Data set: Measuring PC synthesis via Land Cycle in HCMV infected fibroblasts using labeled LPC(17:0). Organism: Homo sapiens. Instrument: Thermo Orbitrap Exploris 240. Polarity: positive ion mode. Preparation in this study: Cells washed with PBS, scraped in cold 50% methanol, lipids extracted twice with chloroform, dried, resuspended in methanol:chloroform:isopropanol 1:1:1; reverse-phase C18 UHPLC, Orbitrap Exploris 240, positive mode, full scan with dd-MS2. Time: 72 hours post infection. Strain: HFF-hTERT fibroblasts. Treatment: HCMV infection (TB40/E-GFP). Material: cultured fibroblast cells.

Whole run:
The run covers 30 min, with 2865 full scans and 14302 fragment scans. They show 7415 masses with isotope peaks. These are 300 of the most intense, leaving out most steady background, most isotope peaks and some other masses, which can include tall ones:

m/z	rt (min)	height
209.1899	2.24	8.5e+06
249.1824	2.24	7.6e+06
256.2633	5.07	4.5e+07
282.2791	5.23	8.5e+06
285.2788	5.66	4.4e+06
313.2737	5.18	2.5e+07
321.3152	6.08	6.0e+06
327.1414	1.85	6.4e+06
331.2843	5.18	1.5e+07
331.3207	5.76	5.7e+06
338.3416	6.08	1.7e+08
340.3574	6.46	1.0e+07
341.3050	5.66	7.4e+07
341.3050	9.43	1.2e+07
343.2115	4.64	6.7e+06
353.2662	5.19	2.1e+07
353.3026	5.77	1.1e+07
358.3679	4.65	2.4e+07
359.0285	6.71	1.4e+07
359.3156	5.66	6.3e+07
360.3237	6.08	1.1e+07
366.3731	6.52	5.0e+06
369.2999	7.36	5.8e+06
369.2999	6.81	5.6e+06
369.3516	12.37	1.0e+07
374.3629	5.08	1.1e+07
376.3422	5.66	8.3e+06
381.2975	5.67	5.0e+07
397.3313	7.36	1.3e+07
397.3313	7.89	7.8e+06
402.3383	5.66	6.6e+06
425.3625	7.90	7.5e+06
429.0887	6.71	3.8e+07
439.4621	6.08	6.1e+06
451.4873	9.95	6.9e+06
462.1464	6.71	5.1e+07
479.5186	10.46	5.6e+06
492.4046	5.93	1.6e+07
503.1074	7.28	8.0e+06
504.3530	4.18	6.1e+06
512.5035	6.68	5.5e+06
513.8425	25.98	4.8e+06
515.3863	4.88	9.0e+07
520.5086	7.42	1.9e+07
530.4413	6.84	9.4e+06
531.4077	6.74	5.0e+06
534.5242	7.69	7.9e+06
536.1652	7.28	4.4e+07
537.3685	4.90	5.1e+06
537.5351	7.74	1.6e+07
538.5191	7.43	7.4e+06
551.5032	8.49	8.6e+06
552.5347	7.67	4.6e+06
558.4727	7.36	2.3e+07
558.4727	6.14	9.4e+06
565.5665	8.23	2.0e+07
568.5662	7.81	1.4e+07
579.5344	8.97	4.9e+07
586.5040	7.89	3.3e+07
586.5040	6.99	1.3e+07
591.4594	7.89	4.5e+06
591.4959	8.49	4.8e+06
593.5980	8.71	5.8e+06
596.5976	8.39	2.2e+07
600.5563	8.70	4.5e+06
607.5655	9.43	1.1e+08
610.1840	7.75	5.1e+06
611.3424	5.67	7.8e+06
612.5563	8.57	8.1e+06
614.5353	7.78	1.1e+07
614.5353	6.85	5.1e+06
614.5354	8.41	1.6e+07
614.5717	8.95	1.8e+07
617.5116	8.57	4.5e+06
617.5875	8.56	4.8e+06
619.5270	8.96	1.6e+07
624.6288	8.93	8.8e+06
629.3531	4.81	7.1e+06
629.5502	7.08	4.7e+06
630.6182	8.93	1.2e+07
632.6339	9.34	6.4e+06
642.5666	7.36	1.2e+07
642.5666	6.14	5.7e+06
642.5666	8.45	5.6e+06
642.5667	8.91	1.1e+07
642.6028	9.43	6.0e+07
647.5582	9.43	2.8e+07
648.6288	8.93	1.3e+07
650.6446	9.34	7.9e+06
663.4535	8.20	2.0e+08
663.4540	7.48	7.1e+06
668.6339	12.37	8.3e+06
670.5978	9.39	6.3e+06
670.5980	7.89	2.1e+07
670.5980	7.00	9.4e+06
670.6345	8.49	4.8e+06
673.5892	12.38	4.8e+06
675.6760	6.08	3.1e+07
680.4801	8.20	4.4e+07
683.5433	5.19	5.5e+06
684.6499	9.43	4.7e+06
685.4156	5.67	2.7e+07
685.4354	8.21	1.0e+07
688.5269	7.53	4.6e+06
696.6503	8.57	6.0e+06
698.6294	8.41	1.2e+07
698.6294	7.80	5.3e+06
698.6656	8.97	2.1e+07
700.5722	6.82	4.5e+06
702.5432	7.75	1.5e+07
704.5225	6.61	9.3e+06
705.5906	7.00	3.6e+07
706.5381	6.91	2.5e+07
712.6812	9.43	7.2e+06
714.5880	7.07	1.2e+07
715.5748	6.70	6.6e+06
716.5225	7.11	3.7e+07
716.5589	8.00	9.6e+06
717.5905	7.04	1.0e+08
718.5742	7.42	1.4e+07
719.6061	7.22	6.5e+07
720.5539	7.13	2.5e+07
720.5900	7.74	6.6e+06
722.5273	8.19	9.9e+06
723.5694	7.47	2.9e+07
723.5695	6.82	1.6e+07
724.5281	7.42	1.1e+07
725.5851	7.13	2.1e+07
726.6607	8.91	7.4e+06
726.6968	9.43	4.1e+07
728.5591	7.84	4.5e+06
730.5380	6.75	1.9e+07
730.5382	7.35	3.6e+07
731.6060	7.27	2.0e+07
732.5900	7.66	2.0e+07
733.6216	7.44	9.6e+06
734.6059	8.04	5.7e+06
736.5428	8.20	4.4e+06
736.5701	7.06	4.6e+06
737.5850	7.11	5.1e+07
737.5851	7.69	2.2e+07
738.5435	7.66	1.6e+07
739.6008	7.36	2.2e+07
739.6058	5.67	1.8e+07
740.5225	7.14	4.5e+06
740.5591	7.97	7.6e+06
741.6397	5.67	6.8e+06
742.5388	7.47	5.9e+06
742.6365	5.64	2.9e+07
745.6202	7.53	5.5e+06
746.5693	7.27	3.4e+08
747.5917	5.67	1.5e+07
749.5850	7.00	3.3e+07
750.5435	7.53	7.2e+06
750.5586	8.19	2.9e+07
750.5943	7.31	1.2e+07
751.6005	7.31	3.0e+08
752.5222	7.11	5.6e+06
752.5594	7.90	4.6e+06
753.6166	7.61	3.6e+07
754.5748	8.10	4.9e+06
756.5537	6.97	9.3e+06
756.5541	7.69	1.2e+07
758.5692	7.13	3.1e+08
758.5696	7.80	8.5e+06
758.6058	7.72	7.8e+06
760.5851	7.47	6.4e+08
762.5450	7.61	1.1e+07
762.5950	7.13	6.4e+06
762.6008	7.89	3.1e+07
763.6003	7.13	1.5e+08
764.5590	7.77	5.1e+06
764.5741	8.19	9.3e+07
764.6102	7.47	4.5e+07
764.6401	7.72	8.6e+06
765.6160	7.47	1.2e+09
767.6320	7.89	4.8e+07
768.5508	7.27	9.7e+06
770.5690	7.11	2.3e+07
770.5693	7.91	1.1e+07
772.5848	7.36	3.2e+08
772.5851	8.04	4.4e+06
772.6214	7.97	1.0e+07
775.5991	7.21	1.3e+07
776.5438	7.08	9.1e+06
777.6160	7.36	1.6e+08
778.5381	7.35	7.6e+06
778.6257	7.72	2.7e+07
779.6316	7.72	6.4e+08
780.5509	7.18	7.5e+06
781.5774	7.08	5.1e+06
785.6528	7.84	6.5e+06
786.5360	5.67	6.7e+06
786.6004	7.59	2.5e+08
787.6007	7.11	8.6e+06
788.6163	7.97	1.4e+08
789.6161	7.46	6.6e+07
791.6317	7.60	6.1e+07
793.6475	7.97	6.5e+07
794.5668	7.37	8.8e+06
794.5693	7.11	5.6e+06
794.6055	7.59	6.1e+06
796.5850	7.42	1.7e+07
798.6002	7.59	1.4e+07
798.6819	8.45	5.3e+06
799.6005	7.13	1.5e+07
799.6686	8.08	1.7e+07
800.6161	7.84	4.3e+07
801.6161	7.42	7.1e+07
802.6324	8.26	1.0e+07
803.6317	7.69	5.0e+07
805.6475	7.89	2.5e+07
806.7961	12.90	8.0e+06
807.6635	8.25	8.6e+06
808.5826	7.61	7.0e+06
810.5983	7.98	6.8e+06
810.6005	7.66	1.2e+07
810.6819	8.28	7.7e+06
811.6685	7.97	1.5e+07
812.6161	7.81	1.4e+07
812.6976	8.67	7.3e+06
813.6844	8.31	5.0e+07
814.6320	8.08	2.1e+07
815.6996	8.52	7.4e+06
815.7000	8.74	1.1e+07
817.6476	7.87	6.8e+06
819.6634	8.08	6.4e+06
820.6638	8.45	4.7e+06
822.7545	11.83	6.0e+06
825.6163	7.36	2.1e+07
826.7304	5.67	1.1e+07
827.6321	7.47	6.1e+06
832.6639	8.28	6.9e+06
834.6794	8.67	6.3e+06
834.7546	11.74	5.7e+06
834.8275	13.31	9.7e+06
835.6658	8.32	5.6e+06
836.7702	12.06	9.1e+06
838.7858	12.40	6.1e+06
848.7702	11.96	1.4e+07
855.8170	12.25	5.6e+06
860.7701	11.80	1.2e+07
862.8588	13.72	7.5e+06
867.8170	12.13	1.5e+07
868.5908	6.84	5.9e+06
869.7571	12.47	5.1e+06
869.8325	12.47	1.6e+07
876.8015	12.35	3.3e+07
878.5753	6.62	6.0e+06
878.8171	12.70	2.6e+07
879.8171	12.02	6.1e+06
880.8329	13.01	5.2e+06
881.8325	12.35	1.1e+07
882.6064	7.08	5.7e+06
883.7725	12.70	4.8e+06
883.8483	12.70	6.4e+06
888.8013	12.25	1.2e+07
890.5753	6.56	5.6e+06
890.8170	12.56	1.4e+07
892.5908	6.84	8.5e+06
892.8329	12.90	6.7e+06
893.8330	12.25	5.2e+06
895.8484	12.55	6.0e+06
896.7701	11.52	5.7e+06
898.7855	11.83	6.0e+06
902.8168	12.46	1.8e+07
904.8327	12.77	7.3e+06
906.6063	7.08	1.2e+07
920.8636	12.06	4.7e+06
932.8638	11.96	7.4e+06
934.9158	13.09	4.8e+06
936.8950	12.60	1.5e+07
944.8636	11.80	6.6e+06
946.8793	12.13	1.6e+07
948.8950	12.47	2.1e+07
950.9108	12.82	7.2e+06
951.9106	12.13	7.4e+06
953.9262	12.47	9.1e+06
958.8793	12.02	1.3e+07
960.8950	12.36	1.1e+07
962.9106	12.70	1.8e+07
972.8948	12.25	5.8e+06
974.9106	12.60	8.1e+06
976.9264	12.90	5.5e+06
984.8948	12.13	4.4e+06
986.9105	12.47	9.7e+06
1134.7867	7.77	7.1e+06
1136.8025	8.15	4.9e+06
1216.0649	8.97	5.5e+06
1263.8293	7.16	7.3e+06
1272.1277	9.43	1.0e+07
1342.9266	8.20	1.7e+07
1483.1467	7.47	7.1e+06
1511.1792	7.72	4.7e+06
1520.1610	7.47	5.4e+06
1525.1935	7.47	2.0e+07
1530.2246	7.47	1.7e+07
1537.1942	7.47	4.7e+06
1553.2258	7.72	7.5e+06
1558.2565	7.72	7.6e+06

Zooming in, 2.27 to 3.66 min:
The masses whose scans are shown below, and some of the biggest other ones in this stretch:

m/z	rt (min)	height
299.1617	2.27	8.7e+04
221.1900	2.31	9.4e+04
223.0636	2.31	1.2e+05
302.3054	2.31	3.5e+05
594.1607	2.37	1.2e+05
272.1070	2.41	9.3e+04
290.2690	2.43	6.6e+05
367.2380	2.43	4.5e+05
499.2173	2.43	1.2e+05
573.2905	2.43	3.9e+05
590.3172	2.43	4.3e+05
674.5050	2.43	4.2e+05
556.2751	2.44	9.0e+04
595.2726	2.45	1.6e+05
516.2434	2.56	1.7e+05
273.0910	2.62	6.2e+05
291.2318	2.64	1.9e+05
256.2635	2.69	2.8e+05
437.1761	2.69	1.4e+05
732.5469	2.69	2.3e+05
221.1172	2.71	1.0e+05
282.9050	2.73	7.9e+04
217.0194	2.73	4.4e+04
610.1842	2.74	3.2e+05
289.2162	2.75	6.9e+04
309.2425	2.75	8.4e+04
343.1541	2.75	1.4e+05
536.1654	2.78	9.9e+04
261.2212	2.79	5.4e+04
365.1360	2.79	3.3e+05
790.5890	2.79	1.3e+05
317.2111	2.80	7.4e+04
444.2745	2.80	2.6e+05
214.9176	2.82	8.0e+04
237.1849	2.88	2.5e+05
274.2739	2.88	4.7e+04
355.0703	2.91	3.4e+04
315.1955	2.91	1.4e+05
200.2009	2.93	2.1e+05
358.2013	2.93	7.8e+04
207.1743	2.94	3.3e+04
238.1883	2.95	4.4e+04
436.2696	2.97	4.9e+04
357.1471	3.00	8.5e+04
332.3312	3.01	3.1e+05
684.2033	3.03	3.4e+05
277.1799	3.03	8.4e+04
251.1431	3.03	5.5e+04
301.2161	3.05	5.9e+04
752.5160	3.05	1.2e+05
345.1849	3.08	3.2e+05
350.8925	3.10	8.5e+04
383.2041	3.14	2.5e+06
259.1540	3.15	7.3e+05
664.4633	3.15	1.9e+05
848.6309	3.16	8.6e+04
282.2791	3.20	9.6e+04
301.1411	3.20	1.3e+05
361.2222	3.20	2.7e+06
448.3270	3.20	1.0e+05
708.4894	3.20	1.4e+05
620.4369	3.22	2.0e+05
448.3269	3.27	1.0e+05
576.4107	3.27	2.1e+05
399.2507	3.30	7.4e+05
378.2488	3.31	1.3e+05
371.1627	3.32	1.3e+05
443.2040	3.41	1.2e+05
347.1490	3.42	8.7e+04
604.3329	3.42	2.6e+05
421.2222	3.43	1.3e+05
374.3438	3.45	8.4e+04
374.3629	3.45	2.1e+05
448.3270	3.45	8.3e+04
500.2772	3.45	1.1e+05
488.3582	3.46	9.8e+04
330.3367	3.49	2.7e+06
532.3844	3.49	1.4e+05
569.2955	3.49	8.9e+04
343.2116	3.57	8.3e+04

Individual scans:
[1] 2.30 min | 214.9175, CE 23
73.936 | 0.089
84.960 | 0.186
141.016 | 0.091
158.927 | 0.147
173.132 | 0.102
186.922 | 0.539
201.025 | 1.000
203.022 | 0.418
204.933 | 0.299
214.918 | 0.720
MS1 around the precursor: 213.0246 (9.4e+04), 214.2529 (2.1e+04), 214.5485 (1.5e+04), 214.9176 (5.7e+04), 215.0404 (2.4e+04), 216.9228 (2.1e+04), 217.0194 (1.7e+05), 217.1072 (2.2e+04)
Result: Reads as inorganic or metal-containing ion. The spectrum may be mixed.

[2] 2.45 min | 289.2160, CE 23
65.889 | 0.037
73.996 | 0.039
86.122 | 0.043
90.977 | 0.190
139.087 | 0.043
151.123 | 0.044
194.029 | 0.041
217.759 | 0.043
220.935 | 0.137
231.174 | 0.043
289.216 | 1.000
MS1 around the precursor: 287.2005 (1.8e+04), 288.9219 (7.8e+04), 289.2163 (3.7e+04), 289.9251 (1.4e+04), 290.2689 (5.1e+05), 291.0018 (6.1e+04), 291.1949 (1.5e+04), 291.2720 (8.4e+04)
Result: Tentative composition C19H29O2+. This scan alone may not settle the call. The spectrum may be mixed.

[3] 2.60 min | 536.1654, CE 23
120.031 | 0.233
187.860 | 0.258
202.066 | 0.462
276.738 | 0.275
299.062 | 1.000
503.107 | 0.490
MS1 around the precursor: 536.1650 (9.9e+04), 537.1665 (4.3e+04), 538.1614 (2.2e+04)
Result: Reads as siloxane background ion. This scan alone may not settle the call.

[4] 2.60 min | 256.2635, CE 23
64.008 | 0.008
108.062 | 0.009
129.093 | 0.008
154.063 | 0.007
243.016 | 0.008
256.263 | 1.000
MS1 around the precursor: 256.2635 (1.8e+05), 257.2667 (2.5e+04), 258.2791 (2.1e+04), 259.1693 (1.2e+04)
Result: Tentative composition C16H34NO+.

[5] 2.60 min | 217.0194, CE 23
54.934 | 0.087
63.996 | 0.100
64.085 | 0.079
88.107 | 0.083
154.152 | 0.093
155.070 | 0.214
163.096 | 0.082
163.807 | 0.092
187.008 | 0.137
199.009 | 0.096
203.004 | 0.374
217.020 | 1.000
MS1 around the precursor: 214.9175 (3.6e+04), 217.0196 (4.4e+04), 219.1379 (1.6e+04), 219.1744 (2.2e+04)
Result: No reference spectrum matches. No formula scored well. Losses from the precursor: H2O to 199.009, CH2O to 187.008.

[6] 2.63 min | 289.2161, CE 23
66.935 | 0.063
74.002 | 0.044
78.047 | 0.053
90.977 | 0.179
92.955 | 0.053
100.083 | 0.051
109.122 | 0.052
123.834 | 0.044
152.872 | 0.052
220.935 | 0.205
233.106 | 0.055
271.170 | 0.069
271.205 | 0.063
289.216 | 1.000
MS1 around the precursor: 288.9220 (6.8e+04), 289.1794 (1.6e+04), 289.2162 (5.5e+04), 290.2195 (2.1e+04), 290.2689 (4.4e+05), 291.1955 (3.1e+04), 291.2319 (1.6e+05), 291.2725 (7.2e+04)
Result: Composition C19H29O2+; not identified further. This scan alone may not settle the call. The spectrum may be mixed.

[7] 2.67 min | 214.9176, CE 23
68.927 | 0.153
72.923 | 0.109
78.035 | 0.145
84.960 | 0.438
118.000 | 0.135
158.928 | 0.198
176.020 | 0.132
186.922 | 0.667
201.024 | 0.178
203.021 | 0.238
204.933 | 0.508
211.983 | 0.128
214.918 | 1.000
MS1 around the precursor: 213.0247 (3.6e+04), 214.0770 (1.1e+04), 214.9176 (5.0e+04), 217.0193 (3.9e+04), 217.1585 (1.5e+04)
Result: Reads as inorganic or metal-containing ion.

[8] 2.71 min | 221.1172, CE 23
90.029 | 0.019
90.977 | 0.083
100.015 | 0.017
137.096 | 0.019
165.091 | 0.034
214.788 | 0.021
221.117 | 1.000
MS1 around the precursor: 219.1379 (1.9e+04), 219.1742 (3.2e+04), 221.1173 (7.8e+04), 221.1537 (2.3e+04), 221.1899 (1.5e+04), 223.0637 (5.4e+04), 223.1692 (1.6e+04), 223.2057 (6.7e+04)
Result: Tentative composition C13H17O3+. This scan alone may not settle the call.

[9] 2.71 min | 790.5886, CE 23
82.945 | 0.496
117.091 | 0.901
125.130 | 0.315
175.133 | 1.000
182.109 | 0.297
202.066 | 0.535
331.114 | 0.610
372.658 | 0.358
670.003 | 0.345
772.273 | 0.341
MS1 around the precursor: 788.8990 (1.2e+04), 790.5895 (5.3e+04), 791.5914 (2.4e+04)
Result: Composition C39H84NO14+; not identified further. This scan alone may not settle the call.
Peaks: 117.091 = C6H13O2+; 175.133 = C9H19O3+; 182.109 = C14H14+•; 202.066 = C15H8N+

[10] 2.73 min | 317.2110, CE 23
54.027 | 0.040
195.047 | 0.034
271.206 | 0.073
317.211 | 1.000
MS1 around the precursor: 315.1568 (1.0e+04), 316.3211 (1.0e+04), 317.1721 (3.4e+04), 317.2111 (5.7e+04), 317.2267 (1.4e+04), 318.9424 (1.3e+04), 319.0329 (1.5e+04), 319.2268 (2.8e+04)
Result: Likely formula C20H28O3 ([M+H]+, ion C20H29O3+).

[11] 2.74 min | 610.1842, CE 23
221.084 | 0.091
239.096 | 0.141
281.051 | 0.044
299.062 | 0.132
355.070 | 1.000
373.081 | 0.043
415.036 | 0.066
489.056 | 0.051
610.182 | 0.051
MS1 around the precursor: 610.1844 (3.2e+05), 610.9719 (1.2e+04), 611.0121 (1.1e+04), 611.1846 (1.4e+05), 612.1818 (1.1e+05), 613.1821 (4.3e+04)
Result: Reads as siloxane background ion.

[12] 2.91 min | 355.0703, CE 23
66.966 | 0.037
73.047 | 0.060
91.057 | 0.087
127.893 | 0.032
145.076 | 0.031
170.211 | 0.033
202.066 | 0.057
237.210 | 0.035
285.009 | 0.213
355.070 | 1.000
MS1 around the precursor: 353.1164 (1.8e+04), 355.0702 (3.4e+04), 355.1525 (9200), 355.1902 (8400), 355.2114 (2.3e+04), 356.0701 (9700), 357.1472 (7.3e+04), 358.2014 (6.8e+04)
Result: Reads as siloxane background ion. The spectrum may be mixed.

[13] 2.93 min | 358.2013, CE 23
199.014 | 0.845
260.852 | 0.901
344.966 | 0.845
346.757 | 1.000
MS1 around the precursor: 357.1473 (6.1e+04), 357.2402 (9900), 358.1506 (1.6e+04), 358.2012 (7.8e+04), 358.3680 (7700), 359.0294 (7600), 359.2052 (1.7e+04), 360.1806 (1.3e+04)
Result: Tentative composition C21H28NO4+.

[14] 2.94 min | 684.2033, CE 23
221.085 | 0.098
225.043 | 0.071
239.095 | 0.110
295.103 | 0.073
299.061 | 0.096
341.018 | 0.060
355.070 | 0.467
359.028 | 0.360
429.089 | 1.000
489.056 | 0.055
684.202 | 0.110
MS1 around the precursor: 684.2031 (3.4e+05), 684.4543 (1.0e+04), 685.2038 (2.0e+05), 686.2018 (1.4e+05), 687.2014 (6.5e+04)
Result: Reads as siloxane background ion.

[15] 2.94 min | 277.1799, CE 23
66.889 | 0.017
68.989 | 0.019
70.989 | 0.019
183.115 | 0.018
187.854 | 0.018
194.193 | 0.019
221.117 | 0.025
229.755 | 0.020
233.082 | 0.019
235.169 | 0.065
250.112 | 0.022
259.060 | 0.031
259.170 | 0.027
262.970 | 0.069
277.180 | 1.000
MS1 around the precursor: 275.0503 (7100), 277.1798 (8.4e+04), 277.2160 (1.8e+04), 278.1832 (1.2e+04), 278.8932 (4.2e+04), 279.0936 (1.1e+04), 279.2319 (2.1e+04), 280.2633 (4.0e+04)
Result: Composition C17H25O3+; not identified further. This scan alone may not settle the call.

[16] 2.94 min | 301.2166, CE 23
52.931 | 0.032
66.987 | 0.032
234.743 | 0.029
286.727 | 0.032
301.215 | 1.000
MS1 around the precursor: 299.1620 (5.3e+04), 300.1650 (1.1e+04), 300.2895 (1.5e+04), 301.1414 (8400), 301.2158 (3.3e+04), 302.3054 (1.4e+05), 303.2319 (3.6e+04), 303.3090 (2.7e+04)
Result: Tentative composition C20H29O2+. This scan alone may not settle the call.

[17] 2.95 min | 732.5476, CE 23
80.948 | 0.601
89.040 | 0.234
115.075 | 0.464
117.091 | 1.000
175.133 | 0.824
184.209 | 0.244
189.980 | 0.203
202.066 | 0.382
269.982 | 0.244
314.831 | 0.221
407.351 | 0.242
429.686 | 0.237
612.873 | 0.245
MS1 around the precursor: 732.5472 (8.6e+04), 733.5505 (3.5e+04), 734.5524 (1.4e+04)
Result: Tentative composition C36H78NO13+. This scan alone may not settle the call.
Peaks: 115.075 = C6H11O2+; 117.091 = C6H13O2+; 175.133 = C9H19O3+; 202.066 = C15H8N+

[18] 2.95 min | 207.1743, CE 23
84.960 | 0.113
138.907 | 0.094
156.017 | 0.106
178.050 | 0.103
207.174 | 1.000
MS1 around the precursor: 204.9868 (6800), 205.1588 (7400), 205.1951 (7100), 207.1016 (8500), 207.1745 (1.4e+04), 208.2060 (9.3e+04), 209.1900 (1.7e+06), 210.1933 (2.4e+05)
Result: Tentative composition C14H23O+.

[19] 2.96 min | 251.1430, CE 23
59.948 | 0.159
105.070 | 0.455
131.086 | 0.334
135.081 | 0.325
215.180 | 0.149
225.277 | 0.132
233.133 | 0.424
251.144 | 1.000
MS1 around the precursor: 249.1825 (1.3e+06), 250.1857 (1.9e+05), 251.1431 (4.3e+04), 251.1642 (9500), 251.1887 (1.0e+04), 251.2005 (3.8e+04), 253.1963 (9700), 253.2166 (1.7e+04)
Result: Composition C18H19O+; not identified further.
Peaks: 105.070 = C8H9+; 131.086 = C10H11+; 135.081 = C9H11O+; 233.133 = C18H17+ loss of H2O; 251.144 = C18H19O+ (precursor)

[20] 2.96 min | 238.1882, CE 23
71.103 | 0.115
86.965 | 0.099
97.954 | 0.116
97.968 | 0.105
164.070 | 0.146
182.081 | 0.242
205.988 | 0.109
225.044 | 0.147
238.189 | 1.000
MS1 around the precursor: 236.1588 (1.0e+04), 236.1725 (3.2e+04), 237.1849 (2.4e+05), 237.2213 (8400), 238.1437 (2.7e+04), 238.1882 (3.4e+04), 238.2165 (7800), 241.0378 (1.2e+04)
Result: Tentative composition C15H25O2+. What was isolated is the M+1 isotope of that ion. The spectrum may be mixed.

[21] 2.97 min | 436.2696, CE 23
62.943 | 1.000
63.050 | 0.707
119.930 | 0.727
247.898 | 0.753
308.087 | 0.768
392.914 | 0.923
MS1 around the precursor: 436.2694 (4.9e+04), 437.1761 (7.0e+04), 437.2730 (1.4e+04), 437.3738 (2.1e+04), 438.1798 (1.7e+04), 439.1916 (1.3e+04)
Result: Tentative composition C24H38NO6+. Another ion of the same compound would help confirm this. Much of the strong signal is not assigned to this ion.

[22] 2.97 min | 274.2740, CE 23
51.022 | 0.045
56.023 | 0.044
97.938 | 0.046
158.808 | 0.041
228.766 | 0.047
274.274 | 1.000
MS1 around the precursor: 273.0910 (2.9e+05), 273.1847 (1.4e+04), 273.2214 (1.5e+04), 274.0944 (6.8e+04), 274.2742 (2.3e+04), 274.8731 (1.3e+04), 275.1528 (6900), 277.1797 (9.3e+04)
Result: Tentative composition C16H36NO2+. The spectrum may be mixed.

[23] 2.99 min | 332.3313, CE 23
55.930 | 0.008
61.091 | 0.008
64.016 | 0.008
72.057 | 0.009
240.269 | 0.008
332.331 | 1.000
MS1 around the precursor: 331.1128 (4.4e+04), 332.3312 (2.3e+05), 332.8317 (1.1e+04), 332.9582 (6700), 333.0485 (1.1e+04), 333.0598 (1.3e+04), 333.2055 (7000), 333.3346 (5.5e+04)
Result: Tentative composition C23H42N+.

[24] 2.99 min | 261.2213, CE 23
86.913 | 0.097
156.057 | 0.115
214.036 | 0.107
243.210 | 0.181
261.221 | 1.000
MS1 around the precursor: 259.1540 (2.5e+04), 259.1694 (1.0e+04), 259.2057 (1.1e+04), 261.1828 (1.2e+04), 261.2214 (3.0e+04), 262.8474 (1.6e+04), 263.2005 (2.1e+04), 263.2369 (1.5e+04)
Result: Tentative composition C18H29O+.

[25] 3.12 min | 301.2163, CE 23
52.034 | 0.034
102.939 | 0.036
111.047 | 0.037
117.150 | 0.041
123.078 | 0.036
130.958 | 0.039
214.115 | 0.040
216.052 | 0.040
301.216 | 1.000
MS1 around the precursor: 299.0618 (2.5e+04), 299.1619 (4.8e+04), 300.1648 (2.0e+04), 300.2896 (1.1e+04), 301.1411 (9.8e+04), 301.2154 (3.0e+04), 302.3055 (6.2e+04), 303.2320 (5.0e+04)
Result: Tentative composition C20H29O2+. This scan alone may not settle the call. The spectrum may be mixed.

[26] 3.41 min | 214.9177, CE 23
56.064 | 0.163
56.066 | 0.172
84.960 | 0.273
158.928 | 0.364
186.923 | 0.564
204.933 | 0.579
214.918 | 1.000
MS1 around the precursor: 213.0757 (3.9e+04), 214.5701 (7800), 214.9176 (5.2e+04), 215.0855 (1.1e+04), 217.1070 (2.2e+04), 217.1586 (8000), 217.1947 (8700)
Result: Reads as inorganic or metal-containing ion.

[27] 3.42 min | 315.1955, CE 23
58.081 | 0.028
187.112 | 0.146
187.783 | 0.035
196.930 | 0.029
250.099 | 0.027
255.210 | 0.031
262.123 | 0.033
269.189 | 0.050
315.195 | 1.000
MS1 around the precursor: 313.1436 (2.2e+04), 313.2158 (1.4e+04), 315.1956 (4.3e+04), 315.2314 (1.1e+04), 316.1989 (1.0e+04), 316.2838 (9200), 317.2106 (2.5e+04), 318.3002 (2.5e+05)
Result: Tentatively CC(C)c1ccc2c(c1)C(=O)CC1C(C)(C(=O)O)CCCC21C (C20H26O3, [M+H]+).
Peaks: 187.112 = C13H15O+; 269.189 = C19H25O+ loss of CH2O2; 315.195 = C20H27O3+ (precursor)
Possible structures for C20H26O3 [M+H]+ (probability): 0.57 CC(C)c1ccc2c(c1)C(=O)CC1C(C)(C(=O)O)CCCC21C; 0.07 CC(C)c1ccc2c(c1)C(=O)CC1C(C)(OC=O)CCCC21C; 0.36 not listed

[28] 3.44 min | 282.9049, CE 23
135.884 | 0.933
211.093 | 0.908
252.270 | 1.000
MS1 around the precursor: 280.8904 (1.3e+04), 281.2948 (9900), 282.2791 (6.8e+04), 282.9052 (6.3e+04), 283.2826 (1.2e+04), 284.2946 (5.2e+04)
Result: Tentative composition C8H5KO3PS2+. This scan alone may not settle the call. The spectrum may be mixed.

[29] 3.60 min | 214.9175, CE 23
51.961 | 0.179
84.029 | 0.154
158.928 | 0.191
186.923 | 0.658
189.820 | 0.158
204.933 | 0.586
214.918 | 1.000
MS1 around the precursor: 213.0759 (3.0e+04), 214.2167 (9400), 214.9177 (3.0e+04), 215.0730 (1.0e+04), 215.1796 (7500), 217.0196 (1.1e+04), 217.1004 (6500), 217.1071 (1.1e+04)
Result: Reads as inorganic or metal-containing ion.

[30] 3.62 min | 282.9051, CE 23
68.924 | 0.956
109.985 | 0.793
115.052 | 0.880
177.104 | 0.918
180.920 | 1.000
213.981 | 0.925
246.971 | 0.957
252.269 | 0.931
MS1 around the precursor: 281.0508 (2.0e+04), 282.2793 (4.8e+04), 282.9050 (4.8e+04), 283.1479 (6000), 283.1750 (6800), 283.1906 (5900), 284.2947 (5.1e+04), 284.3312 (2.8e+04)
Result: Reads as inorganic or metal-containing ion. The spectrum may be mixed.

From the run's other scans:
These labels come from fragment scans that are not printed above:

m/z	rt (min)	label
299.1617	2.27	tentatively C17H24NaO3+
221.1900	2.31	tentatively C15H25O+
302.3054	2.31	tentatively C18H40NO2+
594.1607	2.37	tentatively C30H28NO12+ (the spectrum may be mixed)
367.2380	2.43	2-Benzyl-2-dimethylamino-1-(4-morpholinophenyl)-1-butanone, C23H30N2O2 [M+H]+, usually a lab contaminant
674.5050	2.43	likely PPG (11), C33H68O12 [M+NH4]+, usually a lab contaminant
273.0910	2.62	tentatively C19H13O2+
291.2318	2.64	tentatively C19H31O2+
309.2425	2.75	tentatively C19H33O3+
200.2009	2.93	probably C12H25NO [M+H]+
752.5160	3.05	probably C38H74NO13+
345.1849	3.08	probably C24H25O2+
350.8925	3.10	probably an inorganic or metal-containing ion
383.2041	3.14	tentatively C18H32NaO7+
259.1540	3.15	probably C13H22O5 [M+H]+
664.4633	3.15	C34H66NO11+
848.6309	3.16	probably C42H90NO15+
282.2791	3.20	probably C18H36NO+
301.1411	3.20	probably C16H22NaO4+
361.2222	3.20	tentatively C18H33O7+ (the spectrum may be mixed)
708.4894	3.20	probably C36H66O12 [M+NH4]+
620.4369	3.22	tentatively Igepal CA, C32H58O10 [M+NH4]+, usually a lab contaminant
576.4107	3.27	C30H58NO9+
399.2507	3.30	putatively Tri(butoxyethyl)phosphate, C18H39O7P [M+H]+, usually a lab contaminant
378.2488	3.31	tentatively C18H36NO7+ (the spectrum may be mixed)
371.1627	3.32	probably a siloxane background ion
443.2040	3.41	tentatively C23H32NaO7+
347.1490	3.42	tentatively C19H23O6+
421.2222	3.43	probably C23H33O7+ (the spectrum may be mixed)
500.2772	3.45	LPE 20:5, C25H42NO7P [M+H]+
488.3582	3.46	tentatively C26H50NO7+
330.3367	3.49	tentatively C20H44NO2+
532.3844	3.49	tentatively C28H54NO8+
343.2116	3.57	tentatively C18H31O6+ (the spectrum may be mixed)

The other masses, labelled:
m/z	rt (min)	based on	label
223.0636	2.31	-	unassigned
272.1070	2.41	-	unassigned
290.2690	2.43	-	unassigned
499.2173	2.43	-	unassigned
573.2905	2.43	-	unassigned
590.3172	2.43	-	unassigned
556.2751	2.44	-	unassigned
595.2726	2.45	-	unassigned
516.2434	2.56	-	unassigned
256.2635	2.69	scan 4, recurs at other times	tentatively C16H34NO+ (perhaps background, or a peak's tail)
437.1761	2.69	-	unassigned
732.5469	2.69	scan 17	tentatively C36H78NO13+
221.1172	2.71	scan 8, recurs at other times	tentatively C13H17O3+ (perhaps background, or a peak's tail)
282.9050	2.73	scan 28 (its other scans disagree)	tentatively C8H5KO3PS2+ (the spectrum may be mixed)
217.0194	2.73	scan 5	unassigned
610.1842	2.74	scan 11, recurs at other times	probably a siloxane background ion (perhaps background, or a peak's tail)
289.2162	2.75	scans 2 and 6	tentatively C19H29O2+ (the spectrum may be mixed)
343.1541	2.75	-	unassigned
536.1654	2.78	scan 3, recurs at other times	probably a siloxane background ion (perhaps background, or a peak's tail)
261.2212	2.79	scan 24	tentatively C18H29O+
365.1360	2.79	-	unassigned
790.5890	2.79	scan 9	probably C39H84NO14+
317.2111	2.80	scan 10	probably C20H28O3 [M+H]+
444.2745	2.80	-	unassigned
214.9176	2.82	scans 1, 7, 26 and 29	probably an inorganic or metal-containing ion
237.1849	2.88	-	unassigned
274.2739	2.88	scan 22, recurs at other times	tentatively C16H36NO2+ (the spectrum may be mixed) (perhaps background, or a peak's tail)
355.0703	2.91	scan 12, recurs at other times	probably a siloxane background ion (perhaps background, or a peak's tail)
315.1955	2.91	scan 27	tentatively CC(C)c1ccc2c(c1)C(=O)CC1C(C)(C(=O)O)CCCC21C, C20H26O3 [M+H]+
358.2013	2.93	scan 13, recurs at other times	tentatively C21H28NO4+ (perhaps background, or a peak's tail)
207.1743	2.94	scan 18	tentatively C14H23O+
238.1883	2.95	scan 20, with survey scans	probably an isotope peak of 237.1849
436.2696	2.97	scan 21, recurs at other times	tentatively C24H38NO6+ (the spectrum may be mixed) (perhaps background, or a peak's tail)
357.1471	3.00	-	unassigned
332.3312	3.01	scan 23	tentatively C23H42N+
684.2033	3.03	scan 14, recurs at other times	probably a siloxane background ion (perhaps background, or a peak's tail)
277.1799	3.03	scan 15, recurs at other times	probably C17H25O3+ (perhaps background, or a peak's tail)
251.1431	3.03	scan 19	C18H19O+
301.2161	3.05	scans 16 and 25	tentatively C20H29O2+
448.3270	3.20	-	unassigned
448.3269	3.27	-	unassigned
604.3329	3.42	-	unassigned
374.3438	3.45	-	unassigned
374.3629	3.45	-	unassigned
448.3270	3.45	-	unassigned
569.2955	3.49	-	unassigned